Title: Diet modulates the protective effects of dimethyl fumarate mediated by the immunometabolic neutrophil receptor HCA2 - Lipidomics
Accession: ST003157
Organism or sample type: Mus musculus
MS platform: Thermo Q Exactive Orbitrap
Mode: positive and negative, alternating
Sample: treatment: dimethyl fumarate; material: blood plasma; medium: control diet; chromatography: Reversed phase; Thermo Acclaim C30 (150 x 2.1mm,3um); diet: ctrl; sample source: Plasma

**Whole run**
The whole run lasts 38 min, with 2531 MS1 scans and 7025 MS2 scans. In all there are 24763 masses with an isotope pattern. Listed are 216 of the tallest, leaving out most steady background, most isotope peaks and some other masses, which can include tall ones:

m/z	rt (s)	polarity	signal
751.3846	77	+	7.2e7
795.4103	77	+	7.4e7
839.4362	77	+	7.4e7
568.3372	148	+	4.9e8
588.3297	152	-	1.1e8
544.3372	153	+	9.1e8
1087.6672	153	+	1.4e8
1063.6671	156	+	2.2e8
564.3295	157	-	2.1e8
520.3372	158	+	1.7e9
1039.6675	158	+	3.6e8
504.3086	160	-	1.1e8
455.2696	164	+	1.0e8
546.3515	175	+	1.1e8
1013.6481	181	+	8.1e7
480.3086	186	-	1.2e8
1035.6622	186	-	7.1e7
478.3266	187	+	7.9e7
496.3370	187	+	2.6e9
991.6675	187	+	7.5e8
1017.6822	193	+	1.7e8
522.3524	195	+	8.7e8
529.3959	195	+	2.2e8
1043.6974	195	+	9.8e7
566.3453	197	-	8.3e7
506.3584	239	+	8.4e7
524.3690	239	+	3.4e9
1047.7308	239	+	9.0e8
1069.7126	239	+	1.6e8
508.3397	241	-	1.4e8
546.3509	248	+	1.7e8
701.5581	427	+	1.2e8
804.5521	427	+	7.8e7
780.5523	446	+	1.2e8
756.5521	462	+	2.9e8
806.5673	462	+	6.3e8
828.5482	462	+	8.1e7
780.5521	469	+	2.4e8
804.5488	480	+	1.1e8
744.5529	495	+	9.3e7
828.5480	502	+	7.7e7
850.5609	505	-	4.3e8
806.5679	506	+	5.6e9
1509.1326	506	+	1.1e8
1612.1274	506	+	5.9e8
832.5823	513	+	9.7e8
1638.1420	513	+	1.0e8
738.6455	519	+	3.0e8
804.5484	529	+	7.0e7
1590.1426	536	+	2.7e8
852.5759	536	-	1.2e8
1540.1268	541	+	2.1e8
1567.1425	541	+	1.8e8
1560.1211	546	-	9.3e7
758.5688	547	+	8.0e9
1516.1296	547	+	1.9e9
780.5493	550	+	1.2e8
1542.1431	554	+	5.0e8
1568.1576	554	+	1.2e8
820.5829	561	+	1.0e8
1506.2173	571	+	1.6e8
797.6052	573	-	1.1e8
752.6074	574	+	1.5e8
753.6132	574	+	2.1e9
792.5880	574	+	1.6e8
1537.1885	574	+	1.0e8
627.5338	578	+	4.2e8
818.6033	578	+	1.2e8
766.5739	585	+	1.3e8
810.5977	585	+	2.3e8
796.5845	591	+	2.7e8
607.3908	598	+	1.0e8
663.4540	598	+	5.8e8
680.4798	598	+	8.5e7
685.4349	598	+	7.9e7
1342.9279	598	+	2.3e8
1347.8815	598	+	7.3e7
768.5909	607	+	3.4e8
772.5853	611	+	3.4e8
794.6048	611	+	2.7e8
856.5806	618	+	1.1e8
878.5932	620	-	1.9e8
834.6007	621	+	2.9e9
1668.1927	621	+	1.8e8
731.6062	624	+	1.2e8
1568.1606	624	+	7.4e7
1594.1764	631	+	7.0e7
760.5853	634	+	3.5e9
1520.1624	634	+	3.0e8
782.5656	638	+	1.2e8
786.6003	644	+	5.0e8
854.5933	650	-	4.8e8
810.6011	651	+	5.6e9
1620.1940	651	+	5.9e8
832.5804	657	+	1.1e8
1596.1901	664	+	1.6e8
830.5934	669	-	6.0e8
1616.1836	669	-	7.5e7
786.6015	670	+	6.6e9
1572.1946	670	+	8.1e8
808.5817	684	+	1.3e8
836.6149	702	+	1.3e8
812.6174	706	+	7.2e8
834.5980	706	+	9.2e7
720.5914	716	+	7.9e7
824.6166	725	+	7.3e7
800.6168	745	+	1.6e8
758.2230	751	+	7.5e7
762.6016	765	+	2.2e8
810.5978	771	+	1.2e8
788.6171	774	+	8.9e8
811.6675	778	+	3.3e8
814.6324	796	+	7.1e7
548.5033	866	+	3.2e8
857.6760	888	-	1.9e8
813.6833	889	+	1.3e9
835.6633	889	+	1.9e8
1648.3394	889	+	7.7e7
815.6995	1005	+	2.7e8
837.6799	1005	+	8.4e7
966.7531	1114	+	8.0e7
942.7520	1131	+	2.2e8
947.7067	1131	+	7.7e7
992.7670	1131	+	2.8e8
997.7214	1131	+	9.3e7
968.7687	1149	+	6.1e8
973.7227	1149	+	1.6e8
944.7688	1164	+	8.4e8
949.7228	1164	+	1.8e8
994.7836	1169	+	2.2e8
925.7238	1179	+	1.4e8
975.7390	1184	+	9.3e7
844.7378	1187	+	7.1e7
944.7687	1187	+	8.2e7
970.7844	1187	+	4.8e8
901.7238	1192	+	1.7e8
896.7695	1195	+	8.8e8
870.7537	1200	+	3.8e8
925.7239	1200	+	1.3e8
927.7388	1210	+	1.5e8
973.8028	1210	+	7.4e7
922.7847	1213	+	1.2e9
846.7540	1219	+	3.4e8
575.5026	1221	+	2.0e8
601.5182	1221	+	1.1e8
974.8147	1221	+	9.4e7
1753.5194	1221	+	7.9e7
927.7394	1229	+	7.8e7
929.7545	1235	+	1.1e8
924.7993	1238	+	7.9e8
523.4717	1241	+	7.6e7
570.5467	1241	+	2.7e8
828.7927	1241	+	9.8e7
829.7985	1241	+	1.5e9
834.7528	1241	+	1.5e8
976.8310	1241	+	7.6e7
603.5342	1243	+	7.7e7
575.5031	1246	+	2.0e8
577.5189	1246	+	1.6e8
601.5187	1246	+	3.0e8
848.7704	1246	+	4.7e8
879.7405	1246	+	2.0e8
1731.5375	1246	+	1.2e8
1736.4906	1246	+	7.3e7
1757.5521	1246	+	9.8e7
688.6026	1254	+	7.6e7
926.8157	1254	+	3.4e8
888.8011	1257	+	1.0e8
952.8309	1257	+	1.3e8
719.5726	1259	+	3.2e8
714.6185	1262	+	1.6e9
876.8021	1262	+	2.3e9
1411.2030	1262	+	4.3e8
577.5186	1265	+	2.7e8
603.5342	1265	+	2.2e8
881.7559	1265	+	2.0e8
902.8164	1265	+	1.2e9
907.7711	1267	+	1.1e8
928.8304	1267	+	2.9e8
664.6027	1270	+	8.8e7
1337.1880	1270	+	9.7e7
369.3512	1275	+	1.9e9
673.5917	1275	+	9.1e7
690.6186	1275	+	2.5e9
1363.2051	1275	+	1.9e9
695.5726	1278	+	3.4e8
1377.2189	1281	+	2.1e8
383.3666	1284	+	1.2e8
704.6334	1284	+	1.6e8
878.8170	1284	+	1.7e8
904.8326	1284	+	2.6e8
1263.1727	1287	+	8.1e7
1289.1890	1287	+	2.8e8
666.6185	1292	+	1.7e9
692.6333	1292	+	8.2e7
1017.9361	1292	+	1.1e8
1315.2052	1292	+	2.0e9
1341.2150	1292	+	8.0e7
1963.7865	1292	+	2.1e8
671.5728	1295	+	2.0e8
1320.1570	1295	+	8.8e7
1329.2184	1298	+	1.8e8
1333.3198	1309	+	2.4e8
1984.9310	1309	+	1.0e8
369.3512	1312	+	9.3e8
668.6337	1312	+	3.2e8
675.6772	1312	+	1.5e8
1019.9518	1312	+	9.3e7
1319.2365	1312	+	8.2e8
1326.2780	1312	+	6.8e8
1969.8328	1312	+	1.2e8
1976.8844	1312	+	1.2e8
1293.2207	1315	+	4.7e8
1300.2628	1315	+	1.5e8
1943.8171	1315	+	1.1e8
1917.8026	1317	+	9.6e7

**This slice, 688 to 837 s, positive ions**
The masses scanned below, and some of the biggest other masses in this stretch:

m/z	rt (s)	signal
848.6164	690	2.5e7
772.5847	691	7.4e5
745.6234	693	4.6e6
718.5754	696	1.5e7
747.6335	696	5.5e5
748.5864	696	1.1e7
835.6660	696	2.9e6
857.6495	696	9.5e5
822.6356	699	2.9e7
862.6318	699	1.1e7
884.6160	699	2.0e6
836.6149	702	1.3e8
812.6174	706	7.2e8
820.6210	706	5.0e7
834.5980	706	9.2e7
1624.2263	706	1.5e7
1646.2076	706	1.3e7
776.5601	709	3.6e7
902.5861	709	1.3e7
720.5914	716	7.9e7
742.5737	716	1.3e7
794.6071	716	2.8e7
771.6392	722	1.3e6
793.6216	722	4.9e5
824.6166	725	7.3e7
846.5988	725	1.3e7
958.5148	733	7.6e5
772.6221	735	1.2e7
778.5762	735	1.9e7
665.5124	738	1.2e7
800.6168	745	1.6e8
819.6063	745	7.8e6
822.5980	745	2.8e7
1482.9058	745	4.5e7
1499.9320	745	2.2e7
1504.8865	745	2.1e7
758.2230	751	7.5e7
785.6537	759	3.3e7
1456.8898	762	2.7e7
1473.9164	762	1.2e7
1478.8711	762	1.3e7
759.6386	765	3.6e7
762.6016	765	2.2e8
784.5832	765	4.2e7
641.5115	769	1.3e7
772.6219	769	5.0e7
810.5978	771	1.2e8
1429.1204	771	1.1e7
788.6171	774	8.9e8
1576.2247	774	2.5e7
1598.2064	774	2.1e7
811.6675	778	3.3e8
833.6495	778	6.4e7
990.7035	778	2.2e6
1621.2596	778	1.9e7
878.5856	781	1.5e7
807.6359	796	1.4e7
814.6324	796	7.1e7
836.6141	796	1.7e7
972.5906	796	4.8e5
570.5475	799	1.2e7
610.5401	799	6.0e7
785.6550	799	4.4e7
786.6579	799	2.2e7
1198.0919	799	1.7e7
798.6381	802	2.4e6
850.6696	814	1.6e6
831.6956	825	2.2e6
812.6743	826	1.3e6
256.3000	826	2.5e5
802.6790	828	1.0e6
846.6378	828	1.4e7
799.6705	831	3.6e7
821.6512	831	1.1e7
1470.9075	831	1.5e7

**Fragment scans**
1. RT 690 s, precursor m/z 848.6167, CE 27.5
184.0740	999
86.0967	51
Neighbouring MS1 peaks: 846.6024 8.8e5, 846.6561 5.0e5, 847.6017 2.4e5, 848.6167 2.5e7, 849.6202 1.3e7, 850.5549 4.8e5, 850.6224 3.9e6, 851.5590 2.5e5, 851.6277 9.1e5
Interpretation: Ion formula C49H87NO8P+; adduct and structure open. Class: Glycerophospholipids.
Peak assignments:
- 86.0967 C5H12N+
- 184.0740 C5H15NO4P+

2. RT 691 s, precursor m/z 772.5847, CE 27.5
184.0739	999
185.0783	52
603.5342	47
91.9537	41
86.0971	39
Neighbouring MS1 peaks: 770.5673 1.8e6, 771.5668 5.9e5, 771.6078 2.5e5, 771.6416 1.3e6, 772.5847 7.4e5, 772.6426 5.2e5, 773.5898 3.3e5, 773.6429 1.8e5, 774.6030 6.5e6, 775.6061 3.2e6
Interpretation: C43H83NO8P+; most likely C43H82NO8P as [M+H]+. No structure assigned.
Peak assignments:
- 184.0739 C5H15NO4P+
- 603.5342 C39H71O4+ loss of C4H12NO4P

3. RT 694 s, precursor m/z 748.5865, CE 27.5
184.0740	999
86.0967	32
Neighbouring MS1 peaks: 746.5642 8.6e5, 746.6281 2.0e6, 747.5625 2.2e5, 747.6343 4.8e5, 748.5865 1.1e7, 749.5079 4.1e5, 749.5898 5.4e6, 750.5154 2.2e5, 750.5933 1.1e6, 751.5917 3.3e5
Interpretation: C41H83NO8P+; most likely C41H82NO8P as [M+H]+. No structure assigned.
Peak assignments:
- 184.0740 C5H15NO4P+

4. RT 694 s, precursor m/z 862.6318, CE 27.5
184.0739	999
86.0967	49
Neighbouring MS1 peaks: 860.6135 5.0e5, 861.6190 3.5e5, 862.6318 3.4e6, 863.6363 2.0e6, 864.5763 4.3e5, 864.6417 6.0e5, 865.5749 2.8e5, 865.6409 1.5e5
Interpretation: C50H89NO8P+; most likely C50H88NO8P as [M+H]+. No structure assigned. Class: Glycerophospholipids.
Peak assignments:
- 86.0967 C5H12N+
- 184.0739 C5H15NO4P+

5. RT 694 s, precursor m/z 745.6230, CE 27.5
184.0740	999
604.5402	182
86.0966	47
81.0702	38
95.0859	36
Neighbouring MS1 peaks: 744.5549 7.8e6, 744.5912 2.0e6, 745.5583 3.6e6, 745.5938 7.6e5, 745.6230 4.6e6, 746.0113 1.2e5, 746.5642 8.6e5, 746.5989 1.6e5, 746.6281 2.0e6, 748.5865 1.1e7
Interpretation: Level 3: SM 37:1;O2 | C42H85N2O6P | [M+H]+. Sum composition; the individual chains are not resolved.
Peak assignments:
- 86.0966 C5H12N+
- 184.0740 C5H15NO4P+

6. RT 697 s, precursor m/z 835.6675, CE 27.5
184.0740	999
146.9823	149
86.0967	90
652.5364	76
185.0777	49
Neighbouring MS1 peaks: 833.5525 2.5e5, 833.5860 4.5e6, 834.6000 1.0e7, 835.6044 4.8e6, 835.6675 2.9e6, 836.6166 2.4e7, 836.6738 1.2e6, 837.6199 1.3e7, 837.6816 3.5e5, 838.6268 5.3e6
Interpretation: Likely the lipid SM 44:5;O2 (C49H91N2O6P, [M+H]+). The spectrum may be mixed.
Peak assignments:
- 86.0967 C5H12N+
- 184.0740 C5H15NO4P+

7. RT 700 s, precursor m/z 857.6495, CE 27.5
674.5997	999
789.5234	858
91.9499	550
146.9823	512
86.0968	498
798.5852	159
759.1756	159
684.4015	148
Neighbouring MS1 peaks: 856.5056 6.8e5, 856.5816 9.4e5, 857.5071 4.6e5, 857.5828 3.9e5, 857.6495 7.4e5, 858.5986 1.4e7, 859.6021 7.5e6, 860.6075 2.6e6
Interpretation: Comes out with scan 6, and together they fit one molecule, C49H91N2O6P, as [M+H]+ there and [M+Na]+ here. A weak lead: SM 44:5;O2, C49H91N2O6P, [M+Na]+. Another ion of the same compound would help confirm this. The spectrum may be mixed.
Peak assignments:
- 86.0968 C5H12N+
- 146.9823 C2H5NaO4P+
- 798.5852 C46H82NNaO6P+ loss of C3H9N

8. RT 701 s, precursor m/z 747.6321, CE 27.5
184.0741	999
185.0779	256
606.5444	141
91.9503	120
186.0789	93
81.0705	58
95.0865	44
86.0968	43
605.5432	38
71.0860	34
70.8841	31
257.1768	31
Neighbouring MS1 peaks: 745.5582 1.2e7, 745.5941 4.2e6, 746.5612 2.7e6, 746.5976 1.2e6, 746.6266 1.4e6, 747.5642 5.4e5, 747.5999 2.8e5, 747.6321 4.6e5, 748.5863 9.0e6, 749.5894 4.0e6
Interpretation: C42H88N2O6P+; most likely C42H87N2O6P as [M+H]+. No structure assigned.
Peak assignments:
- 81.0705 C6H9+
- 86.0968 C5H12N+
- 95.0865 C7H11+
- 184.0741 C5H15NO4P+

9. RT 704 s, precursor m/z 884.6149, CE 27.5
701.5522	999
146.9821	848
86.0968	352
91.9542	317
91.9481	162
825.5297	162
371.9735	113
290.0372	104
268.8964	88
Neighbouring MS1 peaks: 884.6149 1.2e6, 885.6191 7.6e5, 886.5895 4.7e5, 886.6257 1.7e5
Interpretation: Comes out with scan 4, and the two masses fit one molecule, C50H88NO8P, as [M+H]+ there and [M+Na]+ here. Likely the lipid PC 42:6 (C50H88NO8P, [M+Na]+). Another ion of the same compound would help confirm this.
Peak assignments:
- 86.0968 C5H12N+
- 146.9821 C2H5NaO4P+

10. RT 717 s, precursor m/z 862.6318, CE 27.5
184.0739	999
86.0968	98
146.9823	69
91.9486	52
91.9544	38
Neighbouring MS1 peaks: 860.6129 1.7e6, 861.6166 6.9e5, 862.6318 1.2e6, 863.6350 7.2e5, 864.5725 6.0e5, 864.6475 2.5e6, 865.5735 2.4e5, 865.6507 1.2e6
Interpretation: This mass peaks at the same time as that of scan 9, and together they fit one molecule, C50H88NO8P, as [M+Na]+ there and [M+H]+ here. The ion is then C50H89NO8P+.
Peak assignments:
- 86.0968 C5H12N+
- 184.0739 C5H15NO4P+

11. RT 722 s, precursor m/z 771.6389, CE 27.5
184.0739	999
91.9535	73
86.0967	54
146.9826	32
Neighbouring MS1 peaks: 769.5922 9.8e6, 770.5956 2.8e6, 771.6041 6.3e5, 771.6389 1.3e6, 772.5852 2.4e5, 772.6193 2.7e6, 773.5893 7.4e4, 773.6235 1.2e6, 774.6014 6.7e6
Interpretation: [M+H]+ of SM 39:2;O2, C44H87N2O6P.
Peak assignments:
- 86.0967 C5H12N+
- 184.0739 C5H15NO4P+

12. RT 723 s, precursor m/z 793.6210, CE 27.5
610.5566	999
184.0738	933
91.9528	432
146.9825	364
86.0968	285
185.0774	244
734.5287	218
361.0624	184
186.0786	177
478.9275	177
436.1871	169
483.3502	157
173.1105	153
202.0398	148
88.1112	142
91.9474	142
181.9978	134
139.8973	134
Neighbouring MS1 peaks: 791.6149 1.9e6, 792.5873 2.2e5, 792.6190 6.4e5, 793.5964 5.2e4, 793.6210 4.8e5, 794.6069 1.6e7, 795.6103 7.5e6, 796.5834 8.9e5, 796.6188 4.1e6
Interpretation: Elutes with scan 11, and the two masses fit one molecule, C44H87N2O6P, as [M+H]+ there and [M+Na]+ here. So this ion is probably C44H87N2NaO6P+.
Peak assignments:
- 86.0968 C5H12N+
- 146.9825 C2H5NaO4P+
- 181.9978 C5H6NNaO3P+
- 483.3502 C27H50NO4P+•

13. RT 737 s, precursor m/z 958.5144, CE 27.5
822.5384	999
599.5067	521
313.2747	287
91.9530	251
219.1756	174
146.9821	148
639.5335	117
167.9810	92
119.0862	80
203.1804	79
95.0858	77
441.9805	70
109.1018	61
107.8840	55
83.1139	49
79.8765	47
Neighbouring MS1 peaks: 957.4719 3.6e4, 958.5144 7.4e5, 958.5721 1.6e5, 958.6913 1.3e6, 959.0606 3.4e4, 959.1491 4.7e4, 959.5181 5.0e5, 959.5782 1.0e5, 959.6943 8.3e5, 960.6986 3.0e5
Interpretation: Low-mass fragments fit 119.0862 C9H11+, 109.1018 C8H13+, 95.0858 C7H11+. No formula scored well. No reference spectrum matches. The spectrum may be mixed.

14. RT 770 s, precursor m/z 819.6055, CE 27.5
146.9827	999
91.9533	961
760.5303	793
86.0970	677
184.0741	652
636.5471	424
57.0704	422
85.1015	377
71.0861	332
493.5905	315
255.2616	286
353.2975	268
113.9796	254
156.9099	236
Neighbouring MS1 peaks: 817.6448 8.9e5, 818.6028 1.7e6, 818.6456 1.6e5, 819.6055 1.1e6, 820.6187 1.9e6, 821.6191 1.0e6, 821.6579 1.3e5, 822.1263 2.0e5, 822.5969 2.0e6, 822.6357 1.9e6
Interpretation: Low-mass fragments fit 86.0970 C5H12N+, 85.1015 C6H13+, 71.0861 C5H11+, 57.0704 C4H9+. No formula scored well. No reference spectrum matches.

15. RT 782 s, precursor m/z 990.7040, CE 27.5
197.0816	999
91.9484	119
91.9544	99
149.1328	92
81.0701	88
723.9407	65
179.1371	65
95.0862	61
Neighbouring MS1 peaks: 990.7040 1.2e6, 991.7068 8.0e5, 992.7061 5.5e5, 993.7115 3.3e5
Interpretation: Low-mass fragments fit 149.1328 C11H17+, 95.0862 C7H11+, 81.0701 C6H9+. No formula scored well. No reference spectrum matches.

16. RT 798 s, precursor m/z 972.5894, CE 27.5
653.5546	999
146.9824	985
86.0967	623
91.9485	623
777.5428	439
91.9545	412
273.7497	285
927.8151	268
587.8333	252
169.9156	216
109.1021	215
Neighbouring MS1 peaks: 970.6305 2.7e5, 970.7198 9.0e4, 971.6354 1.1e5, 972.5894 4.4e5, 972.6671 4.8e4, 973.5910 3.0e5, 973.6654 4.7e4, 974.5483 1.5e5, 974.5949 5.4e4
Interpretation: Low-mass fragments fit 109.1021 C8H13+, 86.0967 C5H12N+. Often a marker: 86.0967 (leucine or isoleucine immonium); isomers are possible. No formula scored well. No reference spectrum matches.

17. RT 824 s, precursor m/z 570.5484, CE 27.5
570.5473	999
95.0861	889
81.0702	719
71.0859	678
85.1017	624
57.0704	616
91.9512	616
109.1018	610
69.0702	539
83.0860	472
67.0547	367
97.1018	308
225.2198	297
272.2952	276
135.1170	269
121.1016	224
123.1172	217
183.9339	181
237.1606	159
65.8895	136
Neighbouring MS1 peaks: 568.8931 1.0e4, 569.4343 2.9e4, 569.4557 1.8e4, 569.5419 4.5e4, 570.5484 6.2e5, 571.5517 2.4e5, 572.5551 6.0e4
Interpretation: Low-mass fragments fit 135.1170 C10H15+, 123.1172 C9H15+, 121.1016 C9H13+, 109.1018 C8H13+, 97.1018 C7H13+, 95.0861 C7H11+, 85.1017 C6H13+, 83.0860 C6H11+, 81.0702 C6H9+, 71.0859 C5H11+, 69.0702 C5H9+, 67.0547 C5H7+, 57.0704 C4H9+. Candidate ion formulas, none certain: C35H72NO4+, score 0.30. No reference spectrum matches.

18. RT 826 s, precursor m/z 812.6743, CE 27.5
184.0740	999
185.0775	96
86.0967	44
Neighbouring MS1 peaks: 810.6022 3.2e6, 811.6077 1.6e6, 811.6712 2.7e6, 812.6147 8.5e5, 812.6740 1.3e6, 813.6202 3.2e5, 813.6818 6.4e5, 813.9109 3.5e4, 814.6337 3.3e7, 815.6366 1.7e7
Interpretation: Likely the lipid SM 42:3;O2 (C47H91N2O6P, [M+H]+). What was isolated is the M+1 isotope of that ion.

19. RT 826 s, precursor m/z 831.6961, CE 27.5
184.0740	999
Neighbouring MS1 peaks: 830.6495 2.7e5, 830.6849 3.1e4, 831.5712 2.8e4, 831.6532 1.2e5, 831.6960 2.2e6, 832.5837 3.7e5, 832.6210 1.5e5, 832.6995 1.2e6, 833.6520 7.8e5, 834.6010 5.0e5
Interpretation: Best ion formula, uncertain: C47H96N2O7P+. A better scan would help confirm this.
Peak assignments:
- 184.0740 C5H15NO4P+

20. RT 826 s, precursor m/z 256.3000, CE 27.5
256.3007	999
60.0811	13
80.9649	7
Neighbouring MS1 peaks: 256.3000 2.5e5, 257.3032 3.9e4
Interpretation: [M]+ of C17H38N; probably Trimethyltetradecylammonium, CCCCCCCCCCCCCC[N+](C)(C)C or a near isomer. Class: Organonitrogen compounds. A better scan would help confirm this.
Peak assignments:
- 60.0811 C3H10N+ loss of C14H28
- 256.3007 C17H38N+ precursor

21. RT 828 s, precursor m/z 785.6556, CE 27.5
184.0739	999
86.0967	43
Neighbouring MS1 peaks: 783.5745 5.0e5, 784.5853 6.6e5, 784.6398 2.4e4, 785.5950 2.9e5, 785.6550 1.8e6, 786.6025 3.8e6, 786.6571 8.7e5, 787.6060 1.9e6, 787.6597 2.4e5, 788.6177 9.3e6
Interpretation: Level 3: SM 40:2;O2 | C45H89N2O6P | [M+H]+. Only the total of carbons and double bonds is known.
Peak assignments:
- 86.0967 C5H12N+
- 184.0739 C5H15NO4P+

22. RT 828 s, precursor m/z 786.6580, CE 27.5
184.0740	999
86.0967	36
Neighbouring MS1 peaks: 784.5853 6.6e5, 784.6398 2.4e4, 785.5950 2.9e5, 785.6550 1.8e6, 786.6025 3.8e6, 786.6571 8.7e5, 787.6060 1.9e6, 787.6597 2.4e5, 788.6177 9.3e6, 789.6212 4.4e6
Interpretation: Likely the lipid SM 40:2;O2 (C45H89N2O6P, [M+H]+). What was isolated is the M+1 isotope of that ion. The spectrum may be mixed.

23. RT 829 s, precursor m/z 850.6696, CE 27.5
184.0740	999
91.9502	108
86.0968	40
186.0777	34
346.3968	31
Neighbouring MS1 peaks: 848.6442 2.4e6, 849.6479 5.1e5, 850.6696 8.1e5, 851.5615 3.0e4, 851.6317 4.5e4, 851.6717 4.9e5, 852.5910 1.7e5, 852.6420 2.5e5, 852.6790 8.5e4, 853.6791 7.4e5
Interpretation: Lipid: PC O-42:5 (C50H92NO7P, [M+H]+).
Peak assignments:
- 184.0740 C5H15NO4P+

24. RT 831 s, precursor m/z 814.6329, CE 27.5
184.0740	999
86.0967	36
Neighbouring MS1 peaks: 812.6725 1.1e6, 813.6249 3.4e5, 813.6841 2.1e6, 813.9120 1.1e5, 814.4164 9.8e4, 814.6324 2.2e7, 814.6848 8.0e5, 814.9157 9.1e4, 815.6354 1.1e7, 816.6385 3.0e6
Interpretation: C46H89NO8P+; most likely C46H88NO8P as [M+H]+. No structure assigned. Class: Glycerophospholipids.
Peak assignments:
- 184.0740 C5H15NO4P+

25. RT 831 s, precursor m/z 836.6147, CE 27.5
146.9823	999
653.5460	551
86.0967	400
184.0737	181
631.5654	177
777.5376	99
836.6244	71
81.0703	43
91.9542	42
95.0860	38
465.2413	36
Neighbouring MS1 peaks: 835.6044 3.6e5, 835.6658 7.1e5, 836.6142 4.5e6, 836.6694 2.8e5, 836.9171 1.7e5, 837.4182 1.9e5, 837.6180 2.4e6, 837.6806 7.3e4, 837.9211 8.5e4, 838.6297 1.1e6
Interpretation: Comes out with scan 24, and together they fit one molecule, C46H88NO8P, as [M+H]+ there and [M+Na]+ here. The ion is then C46H88NNaO8P+.
Peak assignments:
- 81.0703 C6H9+
- 86.0967 C5H12N+
- 146.9823 C2H5NaO4P+
- 777.5376 C43H79NaO8P+ loss of C3H9N
- 836.6244 C46H88NNaO8P+ precursor

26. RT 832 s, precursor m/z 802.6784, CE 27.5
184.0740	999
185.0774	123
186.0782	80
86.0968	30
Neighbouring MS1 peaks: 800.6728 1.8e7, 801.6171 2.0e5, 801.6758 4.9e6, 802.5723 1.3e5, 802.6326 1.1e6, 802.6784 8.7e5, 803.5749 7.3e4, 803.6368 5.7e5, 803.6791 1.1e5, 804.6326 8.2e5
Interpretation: A weak lead: SM 40:2;O2, C45H89N2O6P, [M+NH4]+. Another ion of the same compound would help confirm this. The spectrum may be mixed.
Peak assignments:
- 184.0740 C5H15NO4P+

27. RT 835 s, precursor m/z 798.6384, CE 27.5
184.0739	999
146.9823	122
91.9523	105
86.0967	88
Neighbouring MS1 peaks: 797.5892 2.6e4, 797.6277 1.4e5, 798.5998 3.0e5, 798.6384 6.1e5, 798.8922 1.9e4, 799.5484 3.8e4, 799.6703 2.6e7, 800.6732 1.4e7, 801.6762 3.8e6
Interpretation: C46H89NO7P+; most likely C46H88NO7P as [M+H]+. No structure assigned.
Peak assignments:
- 86.0967 C5H12N+
- 184.0739 C5H15NO4P+

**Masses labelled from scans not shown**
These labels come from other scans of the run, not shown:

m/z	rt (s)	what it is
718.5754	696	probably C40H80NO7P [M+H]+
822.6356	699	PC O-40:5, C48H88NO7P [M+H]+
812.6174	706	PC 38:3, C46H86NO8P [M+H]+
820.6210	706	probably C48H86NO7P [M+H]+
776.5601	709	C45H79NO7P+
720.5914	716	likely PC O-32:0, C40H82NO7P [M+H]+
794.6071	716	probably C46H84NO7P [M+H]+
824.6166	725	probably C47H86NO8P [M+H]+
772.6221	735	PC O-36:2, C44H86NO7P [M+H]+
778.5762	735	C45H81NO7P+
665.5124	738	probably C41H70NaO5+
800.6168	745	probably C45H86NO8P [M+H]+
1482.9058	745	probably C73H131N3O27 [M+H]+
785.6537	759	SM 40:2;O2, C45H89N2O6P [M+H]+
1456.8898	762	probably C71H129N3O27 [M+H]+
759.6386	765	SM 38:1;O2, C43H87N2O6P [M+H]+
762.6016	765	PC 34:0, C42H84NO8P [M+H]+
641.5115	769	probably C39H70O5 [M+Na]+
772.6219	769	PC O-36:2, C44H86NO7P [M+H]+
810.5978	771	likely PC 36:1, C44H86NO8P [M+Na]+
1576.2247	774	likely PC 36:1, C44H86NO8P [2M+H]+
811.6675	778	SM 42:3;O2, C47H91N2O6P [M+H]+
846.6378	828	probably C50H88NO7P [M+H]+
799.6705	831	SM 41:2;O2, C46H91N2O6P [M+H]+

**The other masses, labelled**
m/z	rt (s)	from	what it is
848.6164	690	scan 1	C49H87NO8P+
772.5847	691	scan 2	probably C43H82NO8P [M+H]+
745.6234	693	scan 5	SM 37:1;O2, C42H85N2O6P [M+H]+
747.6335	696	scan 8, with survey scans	probably an isotope peak of 745.6234, and not the ion that its scan alone suggests
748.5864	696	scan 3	probably C41H82NO8P [M+H]+
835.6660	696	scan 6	likely SM 44:5;O2, C49H91N2O6P [M+H]+ (the spectrum may be mixed)
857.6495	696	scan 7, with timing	probably [M+Na]+ of the molecule that gives 835.6660 (likely SM 44:5;O2)
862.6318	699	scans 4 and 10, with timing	probably [M+H]+ of the molecule that gives 884.6160 (likely PC 42:6)
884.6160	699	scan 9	likely PC 42:6, C50H88NO8P [M+Na]+
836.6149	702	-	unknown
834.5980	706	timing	probably [M+Na]+ of the molecule that gives 812.6174 (PC 38:3)
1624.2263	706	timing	probably [2M+H]+ of the molecule that gives 812.6174 (PC 38:3)
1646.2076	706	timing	probably [2M+Na]+ of the molecule that gives 812.6174 (PC 38:3)
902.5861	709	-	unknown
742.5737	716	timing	probably [M+Na]+ of the molecule that gives 720.5914 (likely PC O-32:0)
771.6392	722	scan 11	SM 39:2;O2, C44H87N2O6P [M+H]+
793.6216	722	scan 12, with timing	probably [M+Na]+ of the molecule that gives 771.6392 (SM 39:2;O2)
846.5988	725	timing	probably [M+Na]+ of the molecule that gives 824.6166 (C47H86NO8P)
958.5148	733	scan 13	unknown
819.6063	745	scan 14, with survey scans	probably an isotope peak of 818.6030
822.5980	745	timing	probably [M+Na]+ of the molecule that gives 800.6168 (C45H86NO8P)
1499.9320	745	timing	probably [M+NH4]+ of the molecule that gives 1482.9058 (C73H131N3O27)
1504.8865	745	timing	probably [M+Na]+ of the molecule that gives 1482.9058 (C73H131N3O27)
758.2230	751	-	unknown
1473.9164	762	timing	probably [M+NH4]+ of the molecule that gives 1456.8898 (C71H129N3O27)
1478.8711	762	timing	probably [M+Na]+ of the molecule that gives 1456.8898 (C71H129N3O27)
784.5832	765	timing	probably [M+Na]+ of the molecule that gives 762.6016 (PC 34:0)
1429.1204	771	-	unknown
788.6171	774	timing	probably [M+H]+ of the molecule that gives 810.5978 (likely PC 36:1)
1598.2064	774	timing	probably [2M+Na]+ of the molecule that gives 810.5978 (likely PC 36:1)
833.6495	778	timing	probably [M+Na]+ of the molecule that gives 811.6675 (SM 42:3;O2)
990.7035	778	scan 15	unknown
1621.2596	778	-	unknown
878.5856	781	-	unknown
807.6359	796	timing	probably [M+Na]+ of the molecule that gives 785.6550 (SM 40:2;O2)
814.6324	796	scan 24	probably C46H88NO8P [M+H]+
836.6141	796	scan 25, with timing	probably [M+Na]+ of the molecule that gives 814.6324 (C46H88NO8P)
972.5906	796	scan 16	unknown
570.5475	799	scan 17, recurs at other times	unknown (perhaps background, or a peak's tail)
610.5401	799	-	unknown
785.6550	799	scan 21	SM 40:2;O2, C45H89N2O6P [M+H]+
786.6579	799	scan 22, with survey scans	probably an isotope peak of 785.6550
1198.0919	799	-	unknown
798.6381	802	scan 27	probably C46H88NO7P [M+H]+
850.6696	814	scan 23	PC O-42:5, C50H92NO7P [M+H]+
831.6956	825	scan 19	tentatively C47H96N2O7P+
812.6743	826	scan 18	perhaps an isotope peak of C47H92N2O6P+
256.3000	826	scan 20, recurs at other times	likely Trimethyltetradecylammonium or an isomer, C17H38N [M]+, usually a lab contaminant (perhaps background, or a peak's tail)
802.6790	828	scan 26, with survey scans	probably an isotope peak of 799.6705, and not the ion that its scan alone suggests
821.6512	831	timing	probably [M+Na]+ of the molecule that gives 799.6705 (SM 41:2;O2)
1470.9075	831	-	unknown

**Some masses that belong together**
- At 696 s, 2 masses probably come from one molecule, likely SM 44:5;O2 (C49H91N2O6P): 835.6660 [M+H]+ and 857.6495 [M+Na]+.
- At 699 s, 2 masses probably come from one molecule, likely PC 42:6 (C50H88NO8P): 884.6160 [M+Na]+ and 862.6318 [M+H]+.
- At 706 s, 4 masses probably come from one molecule, PC 38:3 (C46H86NO8P): 812.6174 [M+H]+, 834.5980 [M+Na]+, 1624.2263 [2M+H]+ and 1646.2076 [2M+Na]+.
- At 716 s, 2 masses probably come from one molecule, likely PC O-32:0 (C40H82NO7P): 720.5914 [M+H]+ and 742.5737 [M+Na]+.
- At 722 s, 2 masses probably come from one molecule, SM 39:2;O2 (C44H87N2O6P): 771.6392 [M+H]+ and 793.6216 [M+Na]+.
- At 725 s, 2 masses probably come from one molecule, C47H86NO8P: 824.6166 [M+H]+ and 846.5988 [M+Na]+.
- At 745 s, 2 masses probably come from one molecule, C45H86NO8P: 800.6168 [M+H]+ and 822.5980 [M+Na]+.
- At 745 s, 3 masses probably come from one molecule, C73H131N3O27: 1482.9058 [M+H]+, 1504.8865 [M+Na]+ and 1499.9320 [M+NH4]+.
- At 762 s, 3 masses probably come from one molecule, C71H129N3O27: 1456.8898 [M+H]+, 1478.8711 [M+Na]+ and 1473.9164 [M+NH4]+.
- At 765 s, 2 masses probably come from one molecule, PC 34:0 (C42H84NO8P): 762.6016 [M+H]+ and 784.5832 [M+Na]+.
- At 771 s, 3 masses probably come from one molecule, likely PC 36:1 (C44H86NO8P): 810.5978 [M+Na]+, 788.6171 [M+H]+ and 1598.2064 [2M+Na]+.
- At 778 s, 2 masses probably come from one molecule, SM 42:3;O2 (C47H91N2O6P): 811.6675 [M+H]+ and 833.6495 [M+Na]+.
- At 796 s, 2 masses probably come from one molecule, C46H88NO8P: 814.6324 [M+H]+ and 836.6141 [M+Na]+.
- At 799 s, 2 masses probably come from one molecule, SM 40:2;O2 (C45H89N2O6P): 785.6550 [M+H]+ and 807.6359 [M+Na]+.
- At 831 s, 2 masses probably come from one molecule, SM 41:2;O2 (C46H91N2O6P): 799.6705 [M+H]+ and 821.6512 [M+Na]+.